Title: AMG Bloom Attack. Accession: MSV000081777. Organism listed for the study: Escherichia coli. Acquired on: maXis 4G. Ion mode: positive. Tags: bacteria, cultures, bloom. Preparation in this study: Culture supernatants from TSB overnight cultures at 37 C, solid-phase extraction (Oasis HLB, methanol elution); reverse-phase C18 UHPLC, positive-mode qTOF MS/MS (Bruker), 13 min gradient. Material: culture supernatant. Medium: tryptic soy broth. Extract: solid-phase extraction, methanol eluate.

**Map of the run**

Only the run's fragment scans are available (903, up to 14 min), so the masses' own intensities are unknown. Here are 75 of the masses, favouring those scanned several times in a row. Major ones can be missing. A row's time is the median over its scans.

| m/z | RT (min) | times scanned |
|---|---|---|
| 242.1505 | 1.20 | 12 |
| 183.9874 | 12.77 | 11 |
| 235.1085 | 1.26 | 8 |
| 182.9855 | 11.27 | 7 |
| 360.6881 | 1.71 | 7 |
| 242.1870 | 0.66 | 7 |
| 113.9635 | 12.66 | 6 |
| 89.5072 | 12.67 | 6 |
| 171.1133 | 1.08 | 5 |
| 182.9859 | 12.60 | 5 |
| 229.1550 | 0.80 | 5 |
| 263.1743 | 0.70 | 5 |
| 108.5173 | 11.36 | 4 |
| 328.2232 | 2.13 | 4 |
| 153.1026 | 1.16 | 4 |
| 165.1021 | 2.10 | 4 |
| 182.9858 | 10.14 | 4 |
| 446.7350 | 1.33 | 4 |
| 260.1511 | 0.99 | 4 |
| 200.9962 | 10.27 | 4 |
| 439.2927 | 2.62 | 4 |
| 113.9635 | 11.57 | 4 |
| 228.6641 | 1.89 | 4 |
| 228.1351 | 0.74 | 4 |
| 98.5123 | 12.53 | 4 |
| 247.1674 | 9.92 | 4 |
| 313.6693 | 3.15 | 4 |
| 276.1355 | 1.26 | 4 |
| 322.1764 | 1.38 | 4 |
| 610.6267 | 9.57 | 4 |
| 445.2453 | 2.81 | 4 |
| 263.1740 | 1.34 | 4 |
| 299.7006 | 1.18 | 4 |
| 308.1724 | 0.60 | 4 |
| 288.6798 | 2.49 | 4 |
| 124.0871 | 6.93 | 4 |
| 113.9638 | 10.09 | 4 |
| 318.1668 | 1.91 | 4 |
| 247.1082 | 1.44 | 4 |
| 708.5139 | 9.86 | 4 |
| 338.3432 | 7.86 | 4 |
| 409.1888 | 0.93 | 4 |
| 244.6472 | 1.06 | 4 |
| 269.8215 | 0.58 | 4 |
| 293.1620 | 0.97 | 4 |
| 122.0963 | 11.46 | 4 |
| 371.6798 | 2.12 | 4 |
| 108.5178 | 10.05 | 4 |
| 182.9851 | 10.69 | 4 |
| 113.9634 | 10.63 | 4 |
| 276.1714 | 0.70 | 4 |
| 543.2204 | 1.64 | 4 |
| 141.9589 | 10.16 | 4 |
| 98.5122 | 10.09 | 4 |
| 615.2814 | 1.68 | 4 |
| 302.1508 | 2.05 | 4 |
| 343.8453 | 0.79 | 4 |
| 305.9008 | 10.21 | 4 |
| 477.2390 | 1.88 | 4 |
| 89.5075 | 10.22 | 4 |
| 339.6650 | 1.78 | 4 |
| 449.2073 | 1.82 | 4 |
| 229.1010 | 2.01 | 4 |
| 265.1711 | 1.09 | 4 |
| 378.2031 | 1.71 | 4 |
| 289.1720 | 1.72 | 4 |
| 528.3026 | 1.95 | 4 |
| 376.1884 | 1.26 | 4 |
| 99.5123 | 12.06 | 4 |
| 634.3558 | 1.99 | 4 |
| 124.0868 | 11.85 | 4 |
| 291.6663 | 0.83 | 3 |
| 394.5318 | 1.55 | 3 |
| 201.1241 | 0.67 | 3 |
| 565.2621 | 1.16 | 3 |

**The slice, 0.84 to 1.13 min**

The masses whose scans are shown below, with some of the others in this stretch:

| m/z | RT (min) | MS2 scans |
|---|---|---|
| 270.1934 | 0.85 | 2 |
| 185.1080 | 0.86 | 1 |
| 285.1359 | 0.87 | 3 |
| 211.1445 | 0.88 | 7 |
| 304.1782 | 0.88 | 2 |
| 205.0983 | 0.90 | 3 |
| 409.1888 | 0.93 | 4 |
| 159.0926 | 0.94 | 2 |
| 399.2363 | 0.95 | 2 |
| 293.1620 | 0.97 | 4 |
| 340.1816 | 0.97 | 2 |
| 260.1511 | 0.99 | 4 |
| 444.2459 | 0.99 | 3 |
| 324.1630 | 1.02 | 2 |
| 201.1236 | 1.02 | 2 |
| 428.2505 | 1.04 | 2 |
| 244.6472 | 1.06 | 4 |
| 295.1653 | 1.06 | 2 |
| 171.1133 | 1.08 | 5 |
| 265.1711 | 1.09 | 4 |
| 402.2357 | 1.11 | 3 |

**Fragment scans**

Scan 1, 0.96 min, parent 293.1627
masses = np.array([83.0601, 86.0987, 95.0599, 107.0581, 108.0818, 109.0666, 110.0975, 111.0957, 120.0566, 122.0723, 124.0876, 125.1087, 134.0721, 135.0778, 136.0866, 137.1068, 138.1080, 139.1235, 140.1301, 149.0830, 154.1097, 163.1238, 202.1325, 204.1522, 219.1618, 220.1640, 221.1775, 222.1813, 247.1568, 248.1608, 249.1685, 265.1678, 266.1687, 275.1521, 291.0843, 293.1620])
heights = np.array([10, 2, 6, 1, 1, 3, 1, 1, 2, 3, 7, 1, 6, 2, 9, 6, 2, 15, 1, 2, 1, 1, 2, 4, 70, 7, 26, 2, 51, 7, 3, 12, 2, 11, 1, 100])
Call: The ion is C14H21N4O3+. Likely class: Carboxylic acids and derivatives.
Annotated peaks:
- 83.0601 C4H7N2+
- 95.0599 C5H7N2+
- 124.0876 C6H10N3+
- 136.0866 C7H10N3+
- 137.1068 C8H13N2+
- 139.1235 C8H15N2+
- 221.1775 C12H21N4+
- 247.1568 C13H19N4O+
- 265.1678 C13H21N4O2+
- 275.1521 C14H19N4O2+
- 293.1620 C14H21N4O3+ precursor
Structure candidates for C14H20N4O3 [M+H]+, most likely first:
- CC(C)CC1NC=CN(C(Cc2cnc[nH]2)C(=O)O)C1=O (in silico), p=0.10
- none of these, p=0.90

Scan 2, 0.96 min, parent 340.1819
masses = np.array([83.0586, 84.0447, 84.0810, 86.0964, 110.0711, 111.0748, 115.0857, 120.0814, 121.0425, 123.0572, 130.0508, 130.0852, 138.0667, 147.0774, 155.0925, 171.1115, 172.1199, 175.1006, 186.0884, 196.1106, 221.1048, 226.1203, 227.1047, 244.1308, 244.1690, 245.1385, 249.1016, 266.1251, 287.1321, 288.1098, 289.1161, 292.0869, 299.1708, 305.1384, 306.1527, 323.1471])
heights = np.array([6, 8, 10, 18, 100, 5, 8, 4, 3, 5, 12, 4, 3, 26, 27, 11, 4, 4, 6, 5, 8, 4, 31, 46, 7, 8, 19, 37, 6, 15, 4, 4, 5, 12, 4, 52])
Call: Best ion formula, uncertain: C14H27N3NaO5+. Another ion of the same compound would help confirm this.
Annotated peaks:
- 84.0447 C4H6NO+
- 84.0810 C5H10N+
- 86.0964 C5H12N+
- 110.0711 C5H8N3+
- 115.0857 C5H11N2O+
- 120.0814 C8H10N+
- 130.0508 C5H8NO3+
- 245.1385 C12H21O5+

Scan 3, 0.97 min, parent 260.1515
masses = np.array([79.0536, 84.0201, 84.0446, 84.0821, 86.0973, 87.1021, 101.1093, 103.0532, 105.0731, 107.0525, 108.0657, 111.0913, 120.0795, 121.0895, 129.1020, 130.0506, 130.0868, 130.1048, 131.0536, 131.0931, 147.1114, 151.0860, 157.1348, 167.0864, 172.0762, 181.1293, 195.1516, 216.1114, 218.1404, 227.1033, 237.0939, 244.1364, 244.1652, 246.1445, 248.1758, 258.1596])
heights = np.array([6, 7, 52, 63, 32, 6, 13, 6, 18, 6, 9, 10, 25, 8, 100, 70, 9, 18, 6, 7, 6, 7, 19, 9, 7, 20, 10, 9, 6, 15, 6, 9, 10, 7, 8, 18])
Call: Best ion formula, uncertain: C13H18N5O+. This spectrum alone may not be enough to confirm it.
Annotated peaks:
- 79.0536 C6H7+
- 84.0446 C4H6NO+
- 84.0821 C5H10N+
- 86.0973 C5H12N+
- 103.0532 C8H7+
- 111.0913 C6H11N2+
- 120.0795 C8H10N+
- 129.1020 C6H13N2O+
- 131.0931 C4H11N4O+
- 151.0860 C8H11N2O+
- 172.0762 C11H10NO+
- 216.1114 C12H14N3O+
- 218.1404 C11H16N5+
Structure candidates for C13H17N5O [M+H]+, most likely first:
- 1,N6-Hydroxy-epoxyoctenal-adenine, CCCCCC(O)c1cnc2c3[nH]cnc3ncn12, p=0.44
- none of these, p=0.56

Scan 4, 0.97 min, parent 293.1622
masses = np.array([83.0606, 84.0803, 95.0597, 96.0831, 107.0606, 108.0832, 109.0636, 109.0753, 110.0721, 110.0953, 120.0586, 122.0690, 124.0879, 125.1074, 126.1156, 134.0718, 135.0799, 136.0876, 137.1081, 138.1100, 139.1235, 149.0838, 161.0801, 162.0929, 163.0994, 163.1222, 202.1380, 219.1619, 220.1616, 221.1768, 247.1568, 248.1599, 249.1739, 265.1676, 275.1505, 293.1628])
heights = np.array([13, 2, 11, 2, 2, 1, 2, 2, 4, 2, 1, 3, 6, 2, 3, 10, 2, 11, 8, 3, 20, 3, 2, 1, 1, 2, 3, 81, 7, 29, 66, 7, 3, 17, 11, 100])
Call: The ion is C14H21N4O3+. Likely class: Carboxylic acids and derivatives.
Annotated peaks:
- 83.0606 C4H7N2+
- 95.0597 C5H7N2+
- 134.0718 C7H8N3+
- 136.0876 C7H10N3+
- 137.1081 C8H13N2+
- 139.1235 C8H15N2+
- 221.1768 C12H21N4+
- 247.1568 C13H19N4O+
- 265.1676 C13H21N4O2+
- 275.1505 C14H19N4O2+
- 293.1628 C14H21N4O3+ precursor
Structure candidates for C14H20N4O3 [M+H]+, most likely first:
- CC(C)CC1NC=CN(C(Cc2cnc[nH]2)C(=O)O)C1=O (in silico), p=0.10
- none of these, p=0.90

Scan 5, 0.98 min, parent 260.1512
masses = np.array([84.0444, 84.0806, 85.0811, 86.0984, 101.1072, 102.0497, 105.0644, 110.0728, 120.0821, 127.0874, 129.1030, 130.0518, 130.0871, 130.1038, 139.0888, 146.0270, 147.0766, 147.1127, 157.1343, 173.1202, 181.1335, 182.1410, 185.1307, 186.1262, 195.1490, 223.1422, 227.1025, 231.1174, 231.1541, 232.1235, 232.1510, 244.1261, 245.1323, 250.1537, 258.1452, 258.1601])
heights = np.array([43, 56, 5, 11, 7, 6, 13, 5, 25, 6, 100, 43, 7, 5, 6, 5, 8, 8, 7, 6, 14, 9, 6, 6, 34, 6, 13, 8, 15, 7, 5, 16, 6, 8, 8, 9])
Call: Best ion formula, uncertain: C13H18N5O+. This spectrum alone may not be enough to confirm it.
Annotated peaks:
- 84.0444 C4H6NO+
- 84.0806 C5H10N+
- 101.1072 C5H13N2+
- 120.0821 C8H10N+
- 127.0874 C6H11N2O+
- 129.1030 C6H13N2O+
Structure candidates for C13H17N5O [M+H]+, most likely first:
- 1,N6-Hydroxy-epoxyoctenal-adenine, CCCCCC(O)c1cnc2c3[nH]cnc3ncn12, p=0.44
- none of these, p=0.56

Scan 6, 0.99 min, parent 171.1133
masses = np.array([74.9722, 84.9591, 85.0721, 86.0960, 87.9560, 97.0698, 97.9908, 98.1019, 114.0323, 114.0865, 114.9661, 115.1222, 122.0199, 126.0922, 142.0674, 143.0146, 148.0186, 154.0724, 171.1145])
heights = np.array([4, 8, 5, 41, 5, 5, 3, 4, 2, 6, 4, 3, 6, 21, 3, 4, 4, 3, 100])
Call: Formula candidates: C8H15N2O2+, score 0.15. Precursor loses CH3NO to 126.0922. Low-mass fragments fit 115.1222 C6H15N2+, 86.0960 C5H12N+. Often a marker: 86.0960 (leucine or isoleucine immonium); isomers are possible.

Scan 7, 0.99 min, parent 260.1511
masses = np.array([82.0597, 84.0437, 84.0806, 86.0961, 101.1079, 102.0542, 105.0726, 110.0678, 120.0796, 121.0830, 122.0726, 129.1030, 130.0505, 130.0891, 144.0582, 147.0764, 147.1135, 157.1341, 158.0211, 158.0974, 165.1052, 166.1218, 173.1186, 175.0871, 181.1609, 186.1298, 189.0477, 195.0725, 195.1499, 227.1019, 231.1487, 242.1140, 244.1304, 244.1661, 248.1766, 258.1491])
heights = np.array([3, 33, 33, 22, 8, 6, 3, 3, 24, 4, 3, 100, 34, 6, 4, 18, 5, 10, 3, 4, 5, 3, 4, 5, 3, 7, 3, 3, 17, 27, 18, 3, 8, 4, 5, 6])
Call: Best ion formula, uncertain: C13H18N5O+. This spectrum alone may not be enough to confirm it.
Annotated peaks:
- 84.0437 C4H6NO+
- 84.0806 C5H10N+
- 86.0961 C5H12N+
- 101.1079 C5H13N2+
- 120.0796 C8H10N+
- 129.1030 C6H13N2O+
- 175.0871 C10H11N2O+
Structure candidates for C13H17N5O [M+H]+, most likely first:
- 1,N6-Hydroxy-epoxyoctenal-adenine, CCCCCC(O)c1cnc2c3[nH]cnc3ncn12, p=0.44
- none of these, p=0.56

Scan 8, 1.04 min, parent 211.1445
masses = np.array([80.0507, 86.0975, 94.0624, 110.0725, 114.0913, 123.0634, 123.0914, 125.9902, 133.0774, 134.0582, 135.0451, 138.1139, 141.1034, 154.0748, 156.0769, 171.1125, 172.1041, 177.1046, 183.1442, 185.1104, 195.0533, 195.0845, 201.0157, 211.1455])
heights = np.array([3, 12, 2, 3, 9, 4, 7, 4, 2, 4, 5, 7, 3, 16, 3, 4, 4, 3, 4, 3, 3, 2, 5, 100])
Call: Ion C11H19N2O2+, likely [M+H]+ of C11H18N2O2; structure open. Likely class: Carboxylic acids and derivatives.
Annotated peaks:
- 80.0507 C5H6N+
- 86.0975 C5H12N+
- 114.0913 C6H12NO+
- 123.0914 C7H11N2+
- 133.0774 C8H9N2+
- 134.0582 C8H8NO+
- 141.1034 C7H13N2O+
- 171.1125 C8H15N2O2+
- 211.1455 C11H19N2O2+ precursor
Structure candidates for C11H18N2O2 [M+H]+, most likely first:
- Cyclo(proline-leucine), CC(C)CC1NC(=O)C2CCCN2C1=O, p=0.43
- CCCCC1NC(=O)C2CCCN2C1=O, p=0.03
- none of these, p=0.54

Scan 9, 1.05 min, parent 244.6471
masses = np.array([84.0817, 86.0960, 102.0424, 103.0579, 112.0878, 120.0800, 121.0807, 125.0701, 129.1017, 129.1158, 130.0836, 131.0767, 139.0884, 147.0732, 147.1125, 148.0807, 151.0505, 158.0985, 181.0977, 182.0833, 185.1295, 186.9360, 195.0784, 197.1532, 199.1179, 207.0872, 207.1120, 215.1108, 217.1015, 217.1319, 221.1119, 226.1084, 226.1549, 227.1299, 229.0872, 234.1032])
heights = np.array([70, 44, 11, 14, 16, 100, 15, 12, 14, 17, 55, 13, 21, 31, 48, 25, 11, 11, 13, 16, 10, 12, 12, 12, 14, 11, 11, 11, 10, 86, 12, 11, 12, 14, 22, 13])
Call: Unknown.

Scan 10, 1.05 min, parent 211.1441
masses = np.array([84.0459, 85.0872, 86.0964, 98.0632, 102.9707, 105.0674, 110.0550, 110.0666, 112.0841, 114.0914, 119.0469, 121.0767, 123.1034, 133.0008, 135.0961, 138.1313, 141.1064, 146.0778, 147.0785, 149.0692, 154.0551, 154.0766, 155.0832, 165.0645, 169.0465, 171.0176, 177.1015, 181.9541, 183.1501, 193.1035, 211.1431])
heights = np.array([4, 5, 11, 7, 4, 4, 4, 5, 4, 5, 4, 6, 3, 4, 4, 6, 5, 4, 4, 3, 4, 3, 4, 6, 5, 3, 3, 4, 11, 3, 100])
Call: Tentatively Cyclo(proline-leucine), CC(C)CC1NC(=O)C2CCCN2C1=O or a related isomer (C11H18N2O2, [M+H]+).

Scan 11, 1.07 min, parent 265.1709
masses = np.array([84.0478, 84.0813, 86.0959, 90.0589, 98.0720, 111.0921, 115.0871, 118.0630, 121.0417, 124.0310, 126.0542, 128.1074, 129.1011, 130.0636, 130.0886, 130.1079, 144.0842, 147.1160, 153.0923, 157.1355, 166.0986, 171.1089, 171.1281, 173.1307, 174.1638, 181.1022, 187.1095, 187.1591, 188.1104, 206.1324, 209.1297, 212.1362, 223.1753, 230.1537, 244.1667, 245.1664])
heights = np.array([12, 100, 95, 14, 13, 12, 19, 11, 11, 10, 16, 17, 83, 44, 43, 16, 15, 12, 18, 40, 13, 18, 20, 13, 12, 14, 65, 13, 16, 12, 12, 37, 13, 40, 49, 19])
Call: Low-mass fragments fit 115.0871 C5H11N2O+, 86.0959 C5H12N+, 84.0813 C5H10N+. Often a marker: 86.0959 (leucine or isoleucine immonium), 84.0813 (lysine or pipecolate immonium); isomers are possible.

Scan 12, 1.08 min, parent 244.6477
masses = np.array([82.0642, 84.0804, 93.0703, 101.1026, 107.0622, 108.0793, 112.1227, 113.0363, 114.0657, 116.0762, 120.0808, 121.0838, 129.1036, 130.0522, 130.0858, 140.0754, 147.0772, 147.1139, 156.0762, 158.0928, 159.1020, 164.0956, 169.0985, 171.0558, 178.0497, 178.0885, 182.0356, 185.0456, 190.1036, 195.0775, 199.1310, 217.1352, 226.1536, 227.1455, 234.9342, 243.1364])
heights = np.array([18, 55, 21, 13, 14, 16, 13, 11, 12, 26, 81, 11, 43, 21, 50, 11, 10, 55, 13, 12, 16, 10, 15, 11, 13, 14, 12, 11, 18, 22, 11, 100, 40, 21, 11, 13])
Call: No annotation.

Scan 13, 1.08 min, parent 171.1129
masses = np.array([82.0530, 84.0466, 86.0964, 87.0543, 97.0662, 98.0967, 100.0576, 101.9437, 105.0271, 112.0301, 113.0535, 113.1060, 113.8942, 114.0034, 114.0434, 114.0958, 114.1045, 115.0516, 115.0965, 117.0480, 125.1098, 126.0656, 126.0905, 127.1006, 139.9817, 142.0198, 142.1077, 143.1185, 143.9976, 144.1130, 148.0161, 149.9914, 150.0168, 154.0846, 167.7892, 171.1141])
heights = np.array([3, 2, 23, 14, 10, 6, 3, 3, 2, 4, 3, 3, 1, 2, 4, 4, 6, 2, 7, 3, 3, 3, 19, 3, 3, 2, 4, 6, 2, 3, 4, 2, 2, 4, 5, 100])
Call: Ion C8H15N2O2+, likely [M+H]+ of C8H14N2O2; structure open.
Annotated peaks:
- 86.0964 C5H12N+
- 87.0543 C3H7N2O+
- 97.0662 C6H9O+
- 98.0967 C6H12N+
- 113.1060 C6H13N2+
- 115.0516 C4H7N2O2+
- 126.0905 C7H12NO+
- 143.1185 C7H15N2O+
- 154.0846 C8H12NO2+
- 171.1141 C8H15N2O2+ precursor
Structure candidates for C8H14N2O2 [M+H]+, most likely first:
- Levetiracetam, CCC(C(N)=O)N1CCCC1=O, p=0.25
- 3-(2-methylpropyl)piperazine-2,5-dione, CC(C)CC1NC(=O)CNC1=O, p=0.09
- 3-butylpiperazine-2,5-dione, CCCCC1NC(=O)CNC1=O, p=0.05
- none of these, p=0.61

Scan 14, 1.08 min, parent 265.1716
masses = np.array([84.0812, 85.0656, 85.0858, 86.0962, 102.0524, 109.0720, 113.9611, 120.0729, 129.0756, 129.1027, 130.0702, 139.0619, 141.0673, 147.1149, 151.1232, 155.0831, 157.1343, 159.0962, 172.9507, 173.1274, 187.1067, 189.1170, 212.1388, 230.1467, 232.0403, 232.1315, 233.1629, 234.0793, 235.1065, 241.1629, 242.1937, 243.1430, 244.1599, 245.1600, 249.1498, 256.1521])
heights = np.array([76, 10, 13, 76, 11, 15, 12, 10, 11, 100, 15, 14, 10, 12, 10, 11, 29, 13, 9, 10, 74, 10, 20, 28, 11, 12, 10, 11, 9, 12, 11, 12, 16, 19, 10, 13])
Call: Low-mass fragments fit 151.1232 C9H15N2+, 86.0962 C5H12N+, 84.0812 C5H10N+. Often a marker: 86.0962 (leucine or isoleucine immonium), 84.0812 (lysine or pipecolate immonium); isomers are possible.

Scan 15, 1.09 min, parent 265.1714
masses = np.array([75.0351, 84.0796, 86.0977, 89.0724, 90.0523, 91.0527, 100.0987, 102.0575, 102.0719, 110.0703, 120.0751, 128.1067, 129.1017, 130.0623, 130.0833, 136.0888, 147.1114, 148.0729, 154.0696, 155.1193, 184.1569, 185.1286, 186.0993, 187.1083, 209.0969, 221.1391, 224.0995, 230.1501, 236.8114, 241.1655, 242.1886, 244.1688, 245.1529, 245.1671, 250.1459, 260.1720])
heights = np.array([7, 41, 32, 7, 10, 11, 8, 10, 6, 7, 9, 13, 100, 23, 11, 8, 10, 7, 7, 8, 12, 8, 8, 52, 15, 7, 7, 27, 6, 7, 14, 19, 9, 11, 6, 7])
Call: Low-mass fragments fit 89.0724 C3H9N2O+, 86.0977 C5H12N+, 84.0796 C5H10N+. Often a marker: 84.0796 (lysine or pipecolate immonium); isomers are possible.

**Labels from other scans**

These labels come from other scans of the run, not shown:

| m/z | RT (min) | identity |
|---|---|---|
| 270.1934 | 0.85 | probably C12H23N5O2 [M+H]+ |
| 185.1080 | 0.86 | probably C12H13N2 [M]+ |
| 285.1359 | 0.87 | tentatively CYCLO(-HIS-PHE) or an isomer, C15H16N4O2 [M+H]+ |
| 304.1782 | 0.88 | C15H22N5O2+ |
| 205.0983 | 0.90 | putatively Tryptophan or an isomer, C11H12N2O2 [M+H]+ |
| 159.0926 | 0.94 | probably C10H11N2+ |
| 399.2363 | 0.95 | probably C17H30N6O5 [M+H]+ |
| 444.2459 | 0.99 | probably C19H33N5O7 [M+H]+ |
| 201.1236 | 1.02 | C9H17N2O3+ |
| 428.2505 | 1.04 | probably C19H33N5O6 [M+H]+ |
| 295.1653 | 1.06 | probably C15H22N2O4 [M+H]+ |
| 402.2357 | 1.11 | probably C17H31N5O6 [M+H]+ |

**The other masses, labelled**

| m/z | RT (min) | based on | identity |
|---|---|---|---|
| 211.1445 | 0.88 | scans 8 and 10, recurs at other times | tentatively Cyclo(proline-leucine) or an isomer, C11H18N2O2 [M+H]+ (perhaps background, or a peak's tail) |
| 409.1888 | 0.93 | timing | probably [2M+H]+ of the molecule that gives 205.0983 (putatively Tryptophan or an isomer) |
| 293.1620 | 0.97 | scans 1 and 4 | C14H21N4O3+ |
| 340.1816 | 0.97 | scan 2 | tentatively C14H27N3NaO5+ |
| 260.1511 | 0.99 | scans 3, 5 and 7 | tentatively C13H18N5O+ |
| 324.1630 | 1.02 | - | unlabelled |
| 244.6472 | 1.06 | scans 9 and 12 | unlabelled |
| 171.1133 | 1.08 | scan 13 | probably C8H14N2O2 [M+H]+ |
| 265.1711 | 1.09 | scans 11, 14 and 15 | unlabelled |

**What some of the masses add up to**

- At 0.90 min, 2 masses probably come from one molecule, putatively Tryptophan or an isomer (C11H12N2O2): 205.0983 [M+H]+ and 409.1888 [2M+H]+.